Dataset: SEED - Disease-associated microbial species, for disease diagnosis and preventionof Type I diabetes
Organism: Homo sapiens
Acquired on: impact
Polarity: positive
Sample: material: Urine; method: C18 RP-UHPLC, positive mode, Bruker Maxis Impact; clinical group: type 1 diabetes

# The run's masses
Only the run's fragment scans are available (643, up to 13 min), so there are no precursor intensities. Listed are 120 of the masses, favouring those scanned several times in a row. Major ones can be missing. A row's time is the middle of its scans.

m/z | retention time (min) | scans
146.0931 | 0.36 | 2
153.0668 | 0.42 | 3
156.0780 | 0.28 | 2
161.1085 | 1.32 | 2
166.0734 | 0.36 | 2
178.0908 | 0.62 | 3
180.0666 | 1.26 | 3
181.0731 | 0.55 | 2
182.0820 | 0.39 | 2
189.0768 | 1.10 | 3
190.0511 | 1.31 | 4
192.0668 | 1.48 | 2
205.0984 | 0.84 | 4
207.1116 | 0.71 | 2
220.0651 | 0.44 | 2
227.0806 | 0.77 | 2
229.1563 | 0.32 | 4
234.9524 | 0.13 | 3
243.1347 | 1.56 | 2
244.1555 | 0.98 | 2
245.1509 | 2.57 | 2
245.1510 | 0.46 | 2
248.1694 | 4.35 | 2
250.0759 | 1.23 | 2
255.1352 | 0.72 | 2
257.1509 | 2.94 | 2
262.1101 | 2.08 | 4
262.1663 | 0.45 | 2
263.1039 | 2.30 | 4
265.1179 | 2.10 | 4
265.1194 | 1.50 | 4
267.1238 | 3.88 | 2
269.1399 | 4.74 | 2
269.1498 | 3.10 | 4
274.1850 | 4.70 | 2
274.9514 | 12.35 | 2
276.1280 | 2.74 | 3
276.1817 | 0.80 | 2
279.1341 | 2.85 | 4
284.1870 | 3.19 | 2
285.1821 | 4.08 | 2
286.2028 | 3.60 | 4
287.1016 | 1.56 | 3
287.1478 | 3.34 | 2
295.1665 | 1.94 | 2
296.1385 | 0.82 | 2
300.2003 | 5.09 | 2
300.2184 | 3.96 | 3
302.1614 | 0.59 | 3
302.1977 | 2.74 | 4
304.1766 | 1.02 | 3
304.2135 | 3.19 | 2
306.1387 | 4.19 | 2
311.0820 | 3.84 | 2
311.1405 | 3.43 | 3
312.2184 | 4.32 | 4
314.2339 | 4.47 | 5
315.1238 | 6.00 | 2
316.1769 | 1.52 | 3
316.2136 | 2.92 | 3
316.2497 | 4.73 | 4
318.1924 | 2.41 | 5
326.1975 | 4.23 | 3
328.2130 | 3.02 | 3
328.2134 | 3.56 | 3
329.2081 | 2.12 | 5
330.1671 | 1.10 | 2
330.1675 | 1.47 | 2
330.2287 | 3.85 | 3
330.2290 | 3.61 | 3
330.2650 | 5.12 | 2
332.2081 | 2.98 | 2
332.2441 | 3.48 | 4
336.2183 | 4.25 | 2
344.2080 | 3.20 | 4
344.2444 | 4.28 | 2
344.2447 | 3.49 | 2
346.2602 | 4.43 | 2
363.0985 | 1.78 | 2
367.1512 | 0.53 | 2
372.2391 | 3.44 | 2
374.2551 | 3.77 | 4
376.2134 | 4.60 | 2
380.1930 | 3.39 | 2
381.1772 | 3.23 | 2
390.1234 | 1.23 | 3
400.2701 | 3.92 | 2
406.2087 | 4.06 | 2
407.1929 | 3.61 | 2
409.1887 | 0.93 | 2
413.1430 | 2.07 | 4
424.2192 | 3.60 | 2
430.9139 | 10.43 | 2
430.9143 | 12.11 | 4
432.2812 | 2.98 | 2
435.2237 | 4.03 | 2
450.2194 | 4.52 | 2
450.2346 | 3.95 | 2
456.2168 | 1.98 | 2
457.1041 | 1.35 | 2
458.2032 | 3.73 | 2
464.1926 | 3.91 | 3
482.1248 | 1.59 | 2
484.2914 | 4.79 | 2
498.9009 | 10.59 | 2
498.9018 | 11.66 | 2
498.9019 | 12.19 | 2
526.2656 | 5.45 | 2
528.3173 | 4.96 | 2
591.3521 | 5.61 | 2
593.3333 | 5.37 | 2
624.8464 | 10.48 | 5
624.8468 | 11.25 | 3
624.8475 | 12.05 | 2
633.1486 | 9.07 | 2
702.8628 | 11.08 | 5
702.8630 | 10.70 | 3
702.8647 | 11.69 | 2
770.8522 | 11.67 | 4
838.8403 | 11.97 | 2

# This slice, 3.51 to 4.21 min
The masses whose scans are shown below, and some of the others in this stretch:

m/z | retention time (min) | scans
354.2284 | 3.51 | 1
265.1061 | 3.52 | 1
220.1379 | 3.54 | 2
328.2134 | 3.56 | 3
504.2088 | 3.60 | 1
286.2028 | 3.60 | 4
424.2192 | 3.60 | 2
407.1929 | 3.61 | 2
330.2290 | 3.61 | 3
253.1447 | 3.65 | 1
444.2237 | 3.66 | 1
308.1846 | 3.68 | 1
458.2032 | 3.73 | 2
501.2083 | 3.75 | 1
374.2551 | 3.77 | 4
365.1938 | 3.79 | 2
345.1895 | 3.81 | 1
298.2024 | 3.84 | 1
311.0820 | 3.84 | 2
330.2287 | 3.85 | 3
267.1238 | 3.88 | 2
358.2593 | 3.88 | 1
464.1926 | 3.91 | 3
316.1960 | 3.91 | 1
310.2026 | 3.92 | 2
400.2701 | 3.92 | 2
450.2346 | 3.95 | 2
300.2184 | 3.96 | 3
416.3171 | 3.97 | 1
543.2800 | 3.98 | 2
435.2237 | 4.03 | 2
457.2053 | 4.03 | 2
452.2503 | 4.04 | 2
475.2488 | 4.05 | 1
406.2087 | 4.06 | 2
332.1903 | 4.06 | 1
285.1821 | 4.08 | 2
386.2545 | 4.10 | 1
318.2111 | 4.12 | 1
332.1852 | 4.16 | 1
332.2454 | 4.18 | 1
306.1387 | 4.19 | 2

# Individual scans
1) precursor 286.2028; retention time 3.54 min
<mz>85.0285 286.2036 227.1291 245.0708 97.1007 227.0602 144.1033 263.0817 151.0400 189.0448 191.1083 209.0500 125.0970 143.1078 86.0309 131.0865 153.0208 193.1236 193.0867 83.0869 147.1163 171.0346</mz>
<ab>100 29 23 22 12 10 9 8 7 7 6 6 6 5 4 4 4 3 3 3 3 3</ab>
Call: [M+H]+ of CAR 8:1, C15H27NO4 (rule-based lipid annotation). Double-bond position and branching are not determined.
Peaks:
m/z 85.0285 C4H5O2+
m/z 97.1007 C7H13+ loss of C8H15NO4
m/z 125.0970 C8H13O+ loss of C7H15NO3
m/z 143.1078 C8H15O2+ loss of C7H13NO2
m/z 144.1033 C7H14NO2+ loss of C8H14O2
m/z 151.0400 C8H7O3+
m/z 191.1083 C12H15O2+
m/z 227.1291 C12H19O4+ loss of C3H9N
m/z 286.2036 C15H28NO4+ precursor

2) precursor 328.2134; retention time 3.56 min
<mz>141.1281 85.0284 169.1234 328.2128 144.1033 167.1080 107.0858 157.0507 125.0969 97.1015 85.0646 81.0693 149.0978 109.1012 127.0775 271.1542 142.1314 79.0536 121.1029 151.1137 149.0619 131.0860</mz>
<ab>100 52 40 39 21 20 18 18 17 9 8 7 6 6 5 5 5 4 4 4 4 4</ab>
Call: Level 3: CAR 10:2;O | C17H29NO5 | [M+H]+.
Peaks:
m/z 79.0536 C6H7+
m/z 81.0693 C6H9+
m/z 85.0284 C4H5O2+
m/z 85.0646 C5H9O+
m/z 97.1015 C7H13+
m/z 107.0858 C8H11+
m/z 109.1012 C8H13+
m/z 125.0969 C8H13O+
m/z 141.1281 C9H17O+ loss of C8H13NO4
m/z 144.1033 C7H14NO2+ loss of C10H16O3
m/z 149.0978 C10H13O+ loss of C7H17NO4
m/z 157.0507 C7H9O4+ loss of C10H21NO
m/z 167.1080 C10H15O2+ loss of C7H15NO3
m/z 169.1234 C10H17O2+ loss of C7H13NO3
m/z 271.1542 C14H23O5+ loss of C3H7N
m/z 328.2128 C17H30NO5+ precursor

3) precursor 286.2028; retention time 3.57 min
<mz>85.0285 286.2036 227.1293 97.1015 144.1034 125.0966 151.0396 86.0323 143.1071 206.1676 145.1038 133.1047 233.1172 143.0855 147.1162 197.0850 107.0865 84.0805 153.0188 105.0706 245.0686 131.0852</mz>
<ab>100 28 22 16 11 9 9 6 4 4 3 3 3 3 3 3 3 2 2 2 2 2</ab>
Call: CAR 8:1, C15H27NO4, [M+H]+; acylcarnitine by its class-specific fragments. Double-bond position and branching are not determined.
Peaks:
m/z 85.0285 C4H5O2+
m/z 97.1015 C7H13+ loss of C8H15NO4
m/z 125.0966 C8H13O+ loss of C7H15NO3
m/z 143.1071 C8H15O2+ loss of C7H13NO2
m/z 144.1034 C7H14NO2+ loss of C8H14O2
m/z 151.0396 C8H7O3+
m/z 227.1293 C12H19O4+ loss of C3H9N

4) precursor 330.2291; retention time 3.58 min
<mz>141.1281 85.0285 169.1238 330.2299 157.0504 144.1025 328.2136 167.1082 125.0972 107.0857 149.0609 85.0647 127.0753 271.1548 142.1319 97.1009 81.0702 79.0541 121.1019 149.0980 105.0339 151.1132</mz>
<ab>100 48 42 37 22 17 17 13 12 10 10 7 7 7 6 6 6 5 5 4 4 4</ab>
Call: CAR 10:1;O, C17H31NO5, [M+H]+; acylcarnitine by its class-specific fragments.
Peaks:
m/z 79.0541 C6H7+
m/z 81.0702 C6H9+
m/z 85.0285 C4H5O2+
m/z 85.0647 C5H9O+
m/z 97.1009 C7H13+
m/z 105.0339 C7H5O+
m/z 107.0857 C8H11+
m/z 121.1019 C9H13+
m/z 125.0972 C8H13O+
m/z 127.0753 C7H11O2+
m/z 141.1281 C9H17O+ loss of C8H15NO4
m/z 144.1025 C7H14NO2+ loss of C10H18O3
m/z 149.0609 C9H9O2+
m/z 157.0504 C7H9O4+ loss of C10H23NO
m/z 167.1082 C10H15O2+ loss of C7H17NO3
m/z 169.1238 C10H17O2+ loss of C7H15NO3
m/z 271.1548 C14H23O5+ loss of C3H9N
m/z 330.2299 C17H32NO5+ precursor

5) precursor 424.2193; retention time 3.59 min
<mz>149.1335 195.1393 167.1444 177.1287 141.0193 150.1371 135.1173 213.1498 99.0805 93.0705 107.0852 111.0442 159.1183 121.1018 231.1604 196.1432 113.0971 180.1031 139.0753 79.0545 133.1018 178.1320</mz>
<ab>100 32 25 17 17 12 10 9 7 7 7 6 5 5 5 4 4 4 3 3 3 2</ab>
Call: Ion C18H34NO10+, likely [M+NH4]+ of C18H30O10; structure open. Estimated probability 0.99.
Peaks:
m/z 93.0705 C7H9+
m/z 99.0805 C6H11O+
m/z 107.0852 C8H11+
m/z 111.0442 C6H7O2+
m/z 121.1018 C9H13+
m/z 135.1173 C10H15+
m/z 141.0193 C6H5O4+
m/z 149.1335 C11H17+
m/z 159.1183 C12H15+
m/z 167.1444 C11H19O+
m/z 177.1287 C12H17O+
m/z 195.1393 C12H19O2+
m/z 213.1498 C12H21O3+
m/z 231.1604 C12H23O4+ loss of C6H11NO6

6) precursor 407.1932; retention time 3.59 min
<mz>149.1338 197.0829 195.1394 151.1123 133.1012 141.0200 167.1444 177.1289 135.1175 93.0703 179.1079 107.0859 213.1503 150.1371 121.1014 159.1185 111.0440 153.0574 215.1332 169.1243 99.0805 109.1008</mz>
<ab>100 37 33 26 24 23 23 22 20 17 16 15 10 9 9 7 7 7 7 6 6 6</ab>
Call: Elutes with scan 5, and together they fit one molecule, C18H30O10, as [M+NH4]+ there and [M+H]+ here. So this ion is probably C18H31O10+.
Peaks:
m/z 93.0703 C7H9+
m/z 99.0805 C6H11O+
m/z 107.0859 C8H11+
m/z 109.1008 C8H13+
m/z 111.0440 C6H7O2+
m/z 121.1014 C9H13+
m/z 133.1012 C10H13+
m/z 135.1175 C10H15+
m/z 149.1338 C11H17+
m/z 151.1123 C10H15O+
m/z 159.1185 C12H15+
m/z 167.1444 C11H19O+
m/z 177.1289 C12H17O+
m/z 179.1079 C11H15O2+
m/z 195.1394 C12H19O2+
m/z 197.0829 C10H13O4+
m/z 213.1503 C12H21O3+ loss of C6H10O7

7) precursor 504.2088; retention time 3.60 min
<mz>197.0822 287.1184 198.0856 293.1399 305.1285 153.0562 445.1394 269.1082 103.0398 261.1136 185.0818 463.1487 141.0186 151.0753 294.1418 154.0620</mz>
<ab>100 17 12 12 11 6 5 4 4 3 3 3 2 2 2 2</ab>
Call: Ion C22H34NO12+, likely [M+NH4]+ of C22H30O12; structure open. Estimated probability 0.95.
Peaks:
m/z 153.0562 C8H9O3+
m/z 197.0822 C10H13O4+
m/z 293.1399 C16H21O5+
m/z 305.1285 C16H19NO5+•

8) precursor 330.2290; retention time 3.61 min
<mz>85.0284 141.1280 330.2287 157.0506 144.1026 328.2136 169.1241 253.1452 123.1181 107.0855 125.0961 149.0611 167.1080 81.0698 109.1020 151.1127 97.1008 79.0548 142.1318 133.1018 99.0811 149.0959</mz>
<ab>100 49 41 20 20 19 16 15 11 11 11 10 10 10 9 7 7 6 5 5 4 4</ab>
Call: Lipid: CAR 10:1;O (C17H31NO5, [M+H]+). Only the carbons, unsaturation and extra oxygens of the chain are known.
Peaks:
m/z 79.0548 C6H7+
m/z 81.0698 C6H9+
m/z 85.0284 C4H5O2+
m/z 97.1008 C7H13+
m/z 107.0855 C8H11+
m/z 109.1020 C8H13+
m/z 123.1181 C9H15+
m/z 125.0961 C8H13O+
m/z 133.1018 C10H13+
m/z 141.1280 C9H17O+ loss of C8H15NO4
m/z 144.1026 C7H14NO2+ loss of C10H18O3
m/z 149.0611 C9H9O2+
m/z 151.1127 C10H15O+ loss of C7H17NO4
m/z 157.0506 C7H9O4+ loss of C10H23NO
m/z 167.1080 C10H15O2+ loss of C7H17NO3
m/z 169.1241 C10H17O2+ loss of C7H15NO3
m/z 253.1452 C14H21O4+
m/z 330.2287 C17H32NO5+ precursor

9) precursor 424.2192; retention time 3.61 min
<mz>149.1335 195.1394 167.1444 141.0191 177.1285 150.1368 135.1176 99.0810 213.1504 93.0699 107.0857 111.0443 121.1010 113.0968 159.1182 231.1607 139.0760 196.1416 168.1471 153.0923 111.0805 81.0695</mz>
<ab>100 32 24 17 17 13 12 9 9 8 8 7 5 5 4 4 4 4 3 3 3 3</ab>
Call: Ion C18H34NO10+, likely [M+NH4]+ of C18H30O10; structure open. Estimated probability 0.98.
Peaks:
m/z 93.0699 C7H9+
m/z 99.0810 C6H11O+
m/z 107.0857 C8H11+
m/z 111.0443 C6H7O2+
m/z 113.0968 C7H13O+
m/z 121.1010 C9H13+
m/z 135.1176 C10H15+
m/z 139.0760 C8H11O2+
m/z 141.0191 C6H5O4+
m/z 149.1335 C11H17+
m/z 159.1182 C12H15+
m/z 167.1444 C11H19O+
m/z 177.1285 C12H17O+
m/z 195.1394 C12H19O2+
m/z 213.1504 C12H21O3+
m/z 231.1607 C12H23O4+ loss of C6H11NO6

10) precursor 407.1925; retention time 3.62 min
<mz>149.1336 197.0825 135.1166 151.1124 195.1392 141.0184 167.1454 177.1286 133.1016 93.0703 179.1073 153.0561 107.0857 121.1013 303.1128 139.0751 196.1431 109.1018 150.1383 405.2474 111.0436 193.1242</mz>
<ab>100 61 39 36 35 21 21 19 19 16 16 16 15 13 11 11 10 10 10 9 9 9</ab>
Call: Comes out with scan 5, and together they fit one molecule, C18H30O10, as [M+NH4]+ there and [M+H]+ here. The ion is then C18H31O10+.
Peaks:
m/z 93.0703 C7H9+
m/z 107.0857 C8H11+
m/z 109.1018 C8H13+
m/z 111.0436 C6H7O2+
m/z 121.1013 C9H13+
m/z 133.1016 C10H13+
m/z 135.1166 C10H15+
m/z 139.0751 C8H11O2+
m/z 141.0184 C6H5O4+
m/z 149.1336 C11H17+
m/z 151.1124 C10H15O+
m/z 153.0561 C8H9O3+
m/z 177.1286 C12H17O+
m/z 179.1073 C11H15O2+
m/z 193.1242 C12H17O2+
m/z 195.1392 C12H19O2+
m/z 197.0825 C10H13O4+

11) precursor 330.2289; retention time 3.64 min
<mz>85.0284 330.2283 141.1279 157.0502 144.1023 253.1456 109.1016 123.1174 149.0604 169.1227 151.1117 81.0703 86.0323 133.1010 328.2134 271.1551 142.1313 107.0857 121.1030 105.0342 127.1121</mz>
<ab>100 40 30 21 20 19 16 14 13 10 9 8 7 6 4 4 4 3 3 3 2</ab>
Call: [M+H]+ of CAR 10:1;O, C17H31NO5 (rule-based lipid annotation). Only the carbons, unsaturation and extra oxygens of the chain are known.
Peaks:
m/z 81.0703 C6H9+
m/z 85.0284 C4H5O2+
m/z 109.1016 C8H13+
m/z 123.1174 C9H15+
m/z 133.1010 C10H13+
m/z 141.1279 C9H17O+ loss of C8H15NO4
m/z 144.1023 C7H14NO2+ loss of C10H18O3
m/z 149.0604 C9H9O2+
m/z 151.1117 C10H15O+ loss of C7H17NO4
m/z 157.0502 C7H9O4+ loss of C10H23NO
m/z 169.1227 C10H17O2+ loss of C7H15NO3
m/z 253.1456 C14H21O4+
m/z 330.2283 C17H32NO5+ precursor

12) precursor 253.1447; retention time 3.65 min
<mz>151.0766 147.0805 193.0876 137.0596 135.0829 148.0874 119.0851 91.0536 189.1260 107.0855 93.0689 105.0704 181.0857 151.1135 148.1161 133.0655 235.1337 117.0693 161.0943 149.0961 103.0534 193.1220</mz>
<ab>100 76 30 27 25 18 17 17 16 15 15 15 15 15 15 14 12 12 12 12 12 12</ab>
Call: Ion C14H21O4+, likely [M+H]+ of C14H20O4; structure open. Estimated probability 0.91.
Peaks:
m/z 91.0536 C7H7+ loss of C7H14O4
m/z 103.0534 C8H7+ loss of C6H14O4
m/z 105.0704 C8H9+ loss of C6H12O4
m/z 107.0855 C8H11+ loss of C6H10O4
m/z 117.0693 C9H9+ loss of C5H12O4
m/z 119.0851 C9H11+ loss of C5H10O4
m/z 133.0655 C9H9O+ loss of C5H12O3
m/z 137.0596 C8H9O2+ loss of C6H12O2
m/z 147.0805 C10H11O+ loss of C4H10O3
m/z 149.0961 C10H13O+ loss of C4H8O3
m/z 151.0766 C9H11O2+ loss of C5H10O2
m/z 181.0857 C10H13O3+ loss of C4H8O
m/z 193.0876 C11H13O3+ loss of C3H8O
m/z 193.1220 C12H17O2+ loss of C2H4O2
m/z 235.1337 C14H19O3+ loss of H2O

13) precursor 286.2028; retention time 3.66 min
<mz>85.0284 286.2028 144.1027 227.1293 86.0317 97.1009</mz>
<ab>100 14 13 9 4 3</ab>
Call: CAR 8:1, C15H27NO4, [M+H]+; acylcarnitine by its class-specific fragments.
Peaks:
m/z 85.0284 C4H5O2+
m/z 144.1027 C7H14NO2+ loss of C8H14O2
m/z 227.1293 C12H19O4+ loss of C3H9N
m/z 286.2028 C15H28NO4+ precursor

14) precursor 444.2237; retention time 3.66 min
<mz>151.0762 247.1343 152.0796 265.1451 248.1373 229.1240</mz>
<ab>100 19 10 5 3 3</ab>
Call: Ion C21H34NO9+, likely [M+NH4]+ of C21H30O9; structure open. Estimated probability 0.99.
Chance of each structure for C21H30O9 [M+NH4]+:
gamma-CEHC Glc, Cc1c(OC2OC(CO)C(O)C(O)C2O)cc2c(c1C)OC(C)(CCC(=O)O)CC2, p=0.37
none of these, p=0.63
Peaks:
m/z 151.0762 C9H11O2+
m/z 247.1343 C15H19O3+ loss of C6H15NO6
m/z 265.1451 C15H21O4+ loss of C6H13NO5

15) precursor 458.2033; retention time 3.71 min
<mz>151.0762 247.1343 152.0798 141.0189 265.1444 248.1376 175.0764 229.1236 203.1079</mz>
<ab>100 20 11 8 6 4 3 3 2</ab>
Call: Ion C21H32NO10+, likely [M+NH4]+ of C21H28O10; structure open. Estimated probability 1.00. Class: Organooxygen compounds.
Chance of each structure for C21H28O10 [M+NH4]+:
gamma-CEHC glucuronide, Cc1c(OC2OC(C(=O)O)C(O)C(O)C2O)cc2c(c1C)OC(C)(CCC(=O)O)CC2, p=0.45
none of these, p=0.55
Peaks:
m/z 141.0189 C6H5O4+
m/z 151.0762 C9H11O2+
m/z 247.1343 C15H19O3+
m/z 265.1444 C15H21O4+ loss of C6H11NO6

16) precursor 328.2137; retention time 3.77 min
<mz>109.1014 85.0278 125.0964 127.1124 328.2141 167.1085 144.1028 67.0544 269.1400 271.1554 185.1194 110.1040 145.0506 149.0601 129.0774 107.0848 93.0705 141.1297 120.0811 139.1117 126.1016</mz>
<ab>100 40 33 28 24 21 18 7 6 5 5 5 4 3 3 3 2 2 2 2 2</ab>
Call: CAR 10:2;O, C17H29NO5, [M+H]+; acylcarnitine by its class-specific fragments.
Peaks:
m/z 67.0544 C5H7+
m/z 85.0278 C4H5O2+
m/z 109.1014 C8H13+
m/z 125.0964 C8H13O+
m/z 127.1124 C8H15O+
m/z 144.1028 C7H14NO2+ loss of C10H16O3
m/z 145.0506 C6H9O4+ loss of C11H21NO
m/z 269.1400 C14H21O5+ loss of C3H9N
m/z 271.1554 C14H23O5+ loss of C3H7N
m/z 328.2141 C17H30NO5+ precursor

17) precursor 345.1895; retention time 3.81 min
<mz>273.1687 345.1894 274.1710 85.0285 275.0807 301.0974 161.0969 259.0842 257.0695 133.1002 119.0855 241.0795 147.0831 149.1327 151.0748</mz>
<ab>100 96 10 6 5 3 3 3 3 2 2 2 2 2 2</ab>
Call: Ion C15H30NaO7+, likely [M+Na]+ of C15H30O7; structure open. Estimated probability 0.92.
Chance of each structure for C15H30O7 [M+Na]+:
CCCCOCCOCCOCCOCCOCCC(=O)O, p=0.26
CC(O)COC(C)COC(C)COC(C)COCCC(=O)O, p=0.07
CC(O)COC(C)COC(C)COC(C)COC(C)C(=O)O (in silico), p=0.06
none of these, p=0.61
Peaks:
m/z 85.0285 C4H5O2+
m/z 345.1894 C15H30NaO7+ precursor

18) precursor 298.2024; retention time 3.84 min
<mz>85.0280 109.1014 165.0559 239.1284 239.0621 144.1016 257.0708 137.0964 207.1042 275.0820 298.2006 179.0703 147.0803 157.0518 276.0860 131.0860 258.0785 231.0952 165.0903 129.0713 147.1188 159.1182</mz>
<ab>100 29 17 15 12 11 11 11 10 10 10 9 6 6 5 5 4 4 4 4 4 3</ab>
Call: acylcarnitine; CAR 9:2; C16H27NO4; [M+H]+.
Peaks:
m/z 85.0280 C4H5O2+
m/z 109.1014 C8H13+ loss of C8H15NO4
m/z 131.0860 C10H11+
m/z 137.0964 C9H13O+ loss of C7H15NO3
m/z 144.1016 C7H14NO2+ loss of C9H14O2
m/z 147.0803 C10H11O+
m/z 239.1284 C13H19O4+ loss of C3H9N
m/z 298.2006 C16H28NO4+ precursor

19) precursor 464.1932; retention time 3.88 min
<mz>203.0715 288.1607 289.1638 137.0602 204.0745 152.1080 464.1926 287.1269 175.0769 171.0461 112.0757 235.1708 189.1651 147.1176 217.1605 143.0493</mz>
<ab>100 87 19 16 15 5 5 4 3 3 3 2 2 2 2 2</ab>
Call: Ion C23H30NO9+, likely [M+H]+ of C23H29NO9; structure open. Estimated probability 0.94. Class: Organooxygen compounds.
Chance of each structure for C23H29NO9 [M+H]+:
COc1cc(C=CC=CC(=O)N2CCCCC2)ccc1OC1OC(C(=O)O)C(O)C(O)C1O (in silico), p=0.20
none of these, p=0.80
Peaks:
m/z 137.0602 C8H9O2+
m/z 152.1080 C9H14NO+
m/z 203.0715 C12H11O3+
m/z 288.1607 C17H22NO3+ loss of C6H8O6
m/z 464.1926 C23H30NO9+ precursor

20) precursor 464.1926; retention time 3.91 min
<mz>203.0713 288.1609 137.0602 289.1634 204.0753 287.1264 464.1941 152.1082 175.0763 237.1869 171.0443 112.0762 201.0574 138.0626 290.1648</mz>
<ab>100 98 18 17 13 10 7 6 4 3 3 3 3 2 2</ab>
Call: Ion C23H30NO9+, likely [M+H]+ of C23H29NO9; structure open. Estimated probability 0.96. Class: Organooxygen compounds.
Chance of each structure for C23H29NO9 [M+H]+:
COc1cc(C=CC=CC(=O)N2CCCCC2)ccc1OC1OC(C(=O)O)C(O)C(O)C1O (in silico), p=0.21
COc1ccc(C=CC=CC(=O)N2CCCCC2)cc1OC1OC(C(=O)O)C(O)C(O)C1O (in silico), p=0.03
none of these, p=0.76
Peaks:
m/z 137.0602 C8H9O2+
m/z 152.1082 C9H14NO+
m/z 175.0763 C11H11O2+
m/z 203.0713 C12H11O3+
m/z 288.1609 C17H22NO3+ loss of C6H8O6
m/z 464.1941 C23H30NO9+ precursor

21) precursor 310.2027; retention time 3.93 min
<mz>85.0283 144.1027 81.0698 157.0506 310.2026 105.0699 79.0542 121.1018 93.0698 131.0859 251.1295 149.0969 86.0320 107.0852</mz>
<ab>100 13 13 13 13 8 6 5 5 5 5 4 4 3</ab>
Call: Fragments are those of a acylcarnitine. Mass fits CAR 10:3, C17H27NO4, as [M+H]+. Double-bond position and branching are not determined.
Peaks:
m/z 79.0542 C6H7+
m/z 81.0698 C6H9+
m/z 85.0283 C4H5O2+
m/z 93.0698 C7H9+
m/z 105.0699 C8H9+
m/z 121.1018 C9H13+ loss of C8H15NO4
m/z 131.0859 C10H11+ loss of C7H17NO4
m/z 144.1027 C7H14NO2+ loss of C10H14O2
m/z 149.0969 C10H13O+ loss of C7H15NO3
m/z 157.0506 C7H9O4+ loss of C10H19N
m/z 251.1295 C14H19O4+ loss of C3H9N
m/z 310.2026 C17H28NO4+ precursor

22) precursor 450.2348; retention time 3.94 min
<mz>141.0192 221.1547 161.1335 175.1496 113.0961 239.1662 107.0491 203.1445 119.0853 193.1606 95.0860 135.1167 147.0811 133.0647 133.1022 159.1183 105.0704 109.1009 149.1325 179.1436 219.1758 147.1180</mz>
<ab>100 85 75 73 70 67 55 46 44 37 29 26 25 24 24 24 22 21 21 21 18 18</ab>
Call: Ion C20H36NO10+, likely [M+NH4]+ of C20H32O10; structure open. Estimated probability 0.90.
Peaks:
m/z 95.0860 C7H11+
m/z 105.0704 C8H9+
m/z 107.0491 C7H7O+
m/z 109.1009 C8H13+
m/z 113.0961 C7H13O+
m/z 119.0853 C9H11+
m/z 133.0647 C9H9O+
m/z 133.1022 C10H13+
m/z 135.1167 C10H15+
m/z 141.0192 C6H5O4+
m/z 147.0811 C10H11O+
m/z 147.1180 C11H15+
m/z 149.1325 C11H17+
m/z 159.1183 C12H15+
m/z 161.1335 C12H17+
m/z 175.1496 C13H19+
m/z 179.1436 C12H19O+
m/z 193.1606 C13H21O+
m/z 203.1445 C14H19O+
m/z 219.1758 C15H23O+
m/z 221.1547 C14H21O2+
m/z 239.1662 C14H23O3+

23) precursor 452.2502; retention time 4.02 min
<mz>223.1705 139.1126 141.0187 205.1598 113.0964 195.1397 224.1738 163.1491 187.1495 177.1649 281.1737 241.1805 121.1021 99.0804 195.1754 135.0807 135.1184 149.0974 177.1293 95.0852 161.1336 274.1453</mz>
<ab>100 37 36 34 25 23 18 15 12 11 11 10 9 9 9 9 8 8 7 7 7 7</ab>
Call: Ion C20H38NO10+, likely [M+NH4]+ of C20H34O10; structure open. Estimated probability 0.94.
Peaks:
m/z 95.0852 C7H11+
m/z 99.0804 C6H11O+
m/z 113.0964 C7H13O+
m/z 121.1021 C9H13+
m/z 135.0807 C9H11O+
m/z 135.1184 C10H15+
m/z 139.1126 C9H15O+
m/z 141.0187 C6H5O4+
m/z 149.0974 C10H13O+
m/z 161.1336 C12H17+
m/z 163.1491 C12H19+
m/z 177.1293 C12H17O+
m/z 177.1649 C13H21+
m/z 187.1495 C14H19+
m/z 195.1397 C12H19O2+
m/z 195.1754 C13H23O+
m/z 205.1598 C14H21O+
m/z 223.1705 C14H23O2+
m/z 241.1805 C14H25O3+

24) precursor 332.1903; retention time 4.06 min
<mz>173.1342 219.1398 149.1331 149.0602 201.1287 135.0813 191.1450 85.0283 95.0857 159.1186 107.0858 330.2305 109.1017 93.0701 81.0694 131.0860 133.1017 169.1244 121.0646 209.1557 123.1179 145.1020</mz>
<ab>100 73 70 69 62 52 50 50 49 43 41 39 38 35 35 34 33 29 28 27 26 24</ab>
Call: The ion is C16H30NO4S+. Estimated probability 0.90.
Peaks:
m/z 81.0694 C6H9+
m/z 85.0283 C4H5O2+
m/z 93.0701 C7H9+
m/z 95.0857 C7H11+
m/z 107.0858 C8H11+
m/z 109.1017 C8H13+
m/z 121.0646 C8H9O+
m/z 123.1179 C9H15+
m/z 131.0860 C10H11+
m/z 133.1017 C10H13+
m/z 135.0813 C9H11O+
m/z 145.1020 C11H13+
m/z 149.0602 C9H9O2+
m/z 149.1331 C11H17+ loss of C5H13NO4S
m/z 173.1342 C13H17+
m/z 191.1450 C13H19O+
m/z 201.1287 C14H17O+
m/z 209.1557 C13H21O2+ loss of C3H9NO2S
m/z 219.1398 C14H19O2+

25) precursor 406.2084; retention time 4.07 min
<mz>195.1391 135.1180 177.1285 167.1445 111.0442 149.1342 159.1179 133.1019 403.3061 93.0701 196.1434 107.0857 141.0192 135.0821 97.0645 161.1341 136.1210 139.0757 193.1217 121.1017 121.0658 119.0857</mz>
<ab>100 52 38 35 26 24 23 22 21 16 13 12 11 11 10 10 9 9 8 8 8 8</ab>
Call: Ion C18H32NO9+, likely [M+NH4]+ of C18H28O9; structure open. Estimated probability 0.95.
Peaks:
m/z 93.0701 C7H9+
m/z 97.0645 C6H9O+
m/z 107.0857 C8H11+
m/z 111.0442 C6H7O2+
m/z 119.0857 C9H11+
m/z 121.0658 C8H9O+
m/z 121.1017 C9H13+
m/z 133.1019 C10H13+
m/z 135.1180 C10H15+
m/z 139.0757 C8H11O2+
m/z 141.0192 C6H5O4+
m/z 159.1179 C12H15+
m/z 161.1341 C12H17+
m/z 167.1445 C11H19O+
m/z 177.1285 C12H17O+
m/z 193.1217 C12H17O2+
m/z 195.1391 C12H19O2+

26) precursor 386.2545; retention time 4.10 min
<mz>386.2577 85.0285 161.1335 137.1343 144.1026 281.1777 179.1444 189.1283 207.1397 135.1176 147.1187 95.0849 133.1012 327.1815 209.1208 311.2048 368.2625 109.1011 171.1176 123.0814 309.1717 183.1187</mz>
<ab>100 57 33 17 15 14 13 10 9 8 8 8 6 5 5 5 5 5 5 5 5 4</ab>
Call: Lipid: CAR 13:2;O2 (C20H35NO6, [M+H]+). Only the carbons, unsaturation and extra oxygens of the chain are known.
Peaks:
m/z 85.0285 C4H5O2+
m/z 95.0849 C7H11+
m/z 109.1011 C8H13+
m/z 123.0814 C8H11O+
m/z 133.1012 C10H13+
m/z 135.1176 C10H15+
m/z 144.1026 C7H14NO2+
m/z 161.1335 C12H17+
m/z 171.1176 C13H15+
m/z 179.1444 C12H19O+
m/z 183.1187 C14H15+
m/z 189.1283 C13H17O+
m/z 207.1397 C13H19O2+ loss of C7H17NO4
m/z 309.1717 C17H25O5+
m/z 327.1815 C17H27O6+ loss of C3H9N
m/z 386.2577 C20H36NO6+ precursor

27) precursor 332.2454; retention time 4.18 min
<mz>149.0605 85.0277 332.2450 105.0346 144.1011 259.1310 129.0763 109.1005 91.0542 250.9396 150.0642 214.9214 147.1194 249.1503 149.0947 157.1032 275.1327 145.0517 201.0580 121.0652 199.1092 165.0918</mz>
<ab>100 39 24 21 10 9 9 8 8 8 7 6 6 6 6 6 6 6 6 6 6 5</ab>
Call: The ion is C17H34NO5+. This scan alone may not settle the call. Estimated probability 0.98.
Peaks:
m/z 85.0277 C4H5O2+
m/z 91.0542 C7H7+
m/z 105.0346 C7H5O+
m/z 109.1005 C8H13+
m/z 121.0652 C8H9O+
m/z 149.0605 C9H9O2+
m/z 165.0918 C10H13O2+
m/z 332.2450 C17H34NO5+ precursor

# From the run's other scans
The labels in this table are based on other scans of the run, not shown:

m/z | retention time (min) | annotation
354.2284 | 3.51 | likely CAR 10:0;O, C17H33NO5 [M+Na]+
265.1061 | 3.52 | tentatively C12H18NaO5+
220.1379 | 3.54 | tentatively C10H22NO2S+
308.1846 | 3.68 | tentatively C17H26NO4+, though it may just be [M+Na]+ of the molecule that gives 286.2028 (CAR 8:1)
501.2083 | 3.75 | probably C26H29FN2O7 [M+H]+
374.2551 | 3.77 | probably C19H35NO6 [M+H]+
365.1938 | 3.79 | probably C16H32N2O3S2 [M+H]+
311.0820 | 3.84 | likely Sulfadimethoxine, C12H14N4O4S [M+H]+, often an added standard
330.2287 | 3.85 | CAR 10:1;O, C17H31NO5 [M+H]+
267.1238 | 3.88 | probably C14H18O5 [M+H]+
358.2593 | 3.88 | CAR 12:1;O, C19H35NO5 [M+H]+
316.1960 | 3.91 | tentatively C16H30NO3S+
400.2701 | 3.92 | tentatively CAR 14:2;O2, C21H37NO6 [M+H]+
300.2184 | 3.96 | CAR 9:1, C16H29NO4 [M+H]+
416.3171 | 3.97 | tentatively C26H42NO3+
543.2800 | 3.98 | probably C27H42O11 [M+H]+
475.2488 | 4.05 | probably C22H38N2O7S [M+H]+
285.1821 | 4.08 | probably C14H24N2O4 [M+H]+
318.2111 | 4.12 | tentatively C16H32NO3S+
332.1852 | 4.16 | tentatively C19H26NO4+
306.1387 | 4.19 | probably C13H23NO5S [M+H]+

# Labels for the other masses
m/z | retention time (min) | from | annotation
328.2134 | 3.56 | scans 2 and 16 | CAR 10:2;O, C17H29NO5 [M+H]+
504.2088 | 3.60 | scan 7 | probably C22H30O12 [M+NH4]+
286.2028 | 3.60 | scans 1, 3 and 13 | CAR 8:1, C15H27NO4 [M+H]+
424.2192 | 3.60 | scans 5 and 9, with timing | probably [M+NH4]+ of the molecule that gives 407.1929 (C18H30O10)
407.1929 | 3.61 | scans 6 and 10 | probably C18H30O10 [M+H]+
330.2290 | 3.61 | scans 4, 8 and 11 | CAR 10:1;O, C17H31NO5 [M+H]+
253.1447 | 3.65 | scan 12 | probably C14H20O4 [M+H]+
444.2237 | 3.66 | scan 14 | probably C21H30O9 [M+NH4]+
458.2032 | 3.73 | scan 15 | probably C21H28O10 [M+NH4]+
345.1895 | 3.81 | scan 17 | probably C15H30O7 [M+Na]+
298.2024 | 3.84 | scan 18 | CAR 9:2, C16H27NO4 [M+H]+
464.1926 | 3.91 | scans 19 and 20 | probably C23H29NO9 [M+H]+
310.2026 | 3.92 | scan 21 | CAR 10:3, C17H27NO4 [M+H]+
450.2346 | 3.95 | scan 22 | probably C20H32O10 [M+NH4]+
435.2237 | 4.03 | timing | probably [M+H]+ of the molecule that gives 452.2503 (C20H34O10)
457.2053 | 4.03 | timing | probably [M+Na]+ of the molecule that gives 452.2503 (C20H34O10)
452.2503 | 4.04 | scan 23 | probably C20H34O10 [M+NH4]+
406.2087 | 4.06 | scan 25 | probably C18H28O9 [M+NH4]+
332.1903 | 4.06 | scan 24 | C16H30NO4S+
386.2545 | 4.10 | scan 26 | CAR 13:2;O2, C20H35NO6 [M+H]+
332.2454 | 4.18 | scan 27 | probably C17H34NO5+

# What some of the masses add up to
- At 3.61 min, 2 masses probably come from one molecule, C18H30O10: 407.1929 [M+H]+ and 424.2192 [M+NH4]+.
- At 4.04 min, 3 masses probably come from one molecule, C20H34O10: 452.2503 [M+NH4]+, 435.2237 [M+H]+ and 457.2053 [M+Na]+.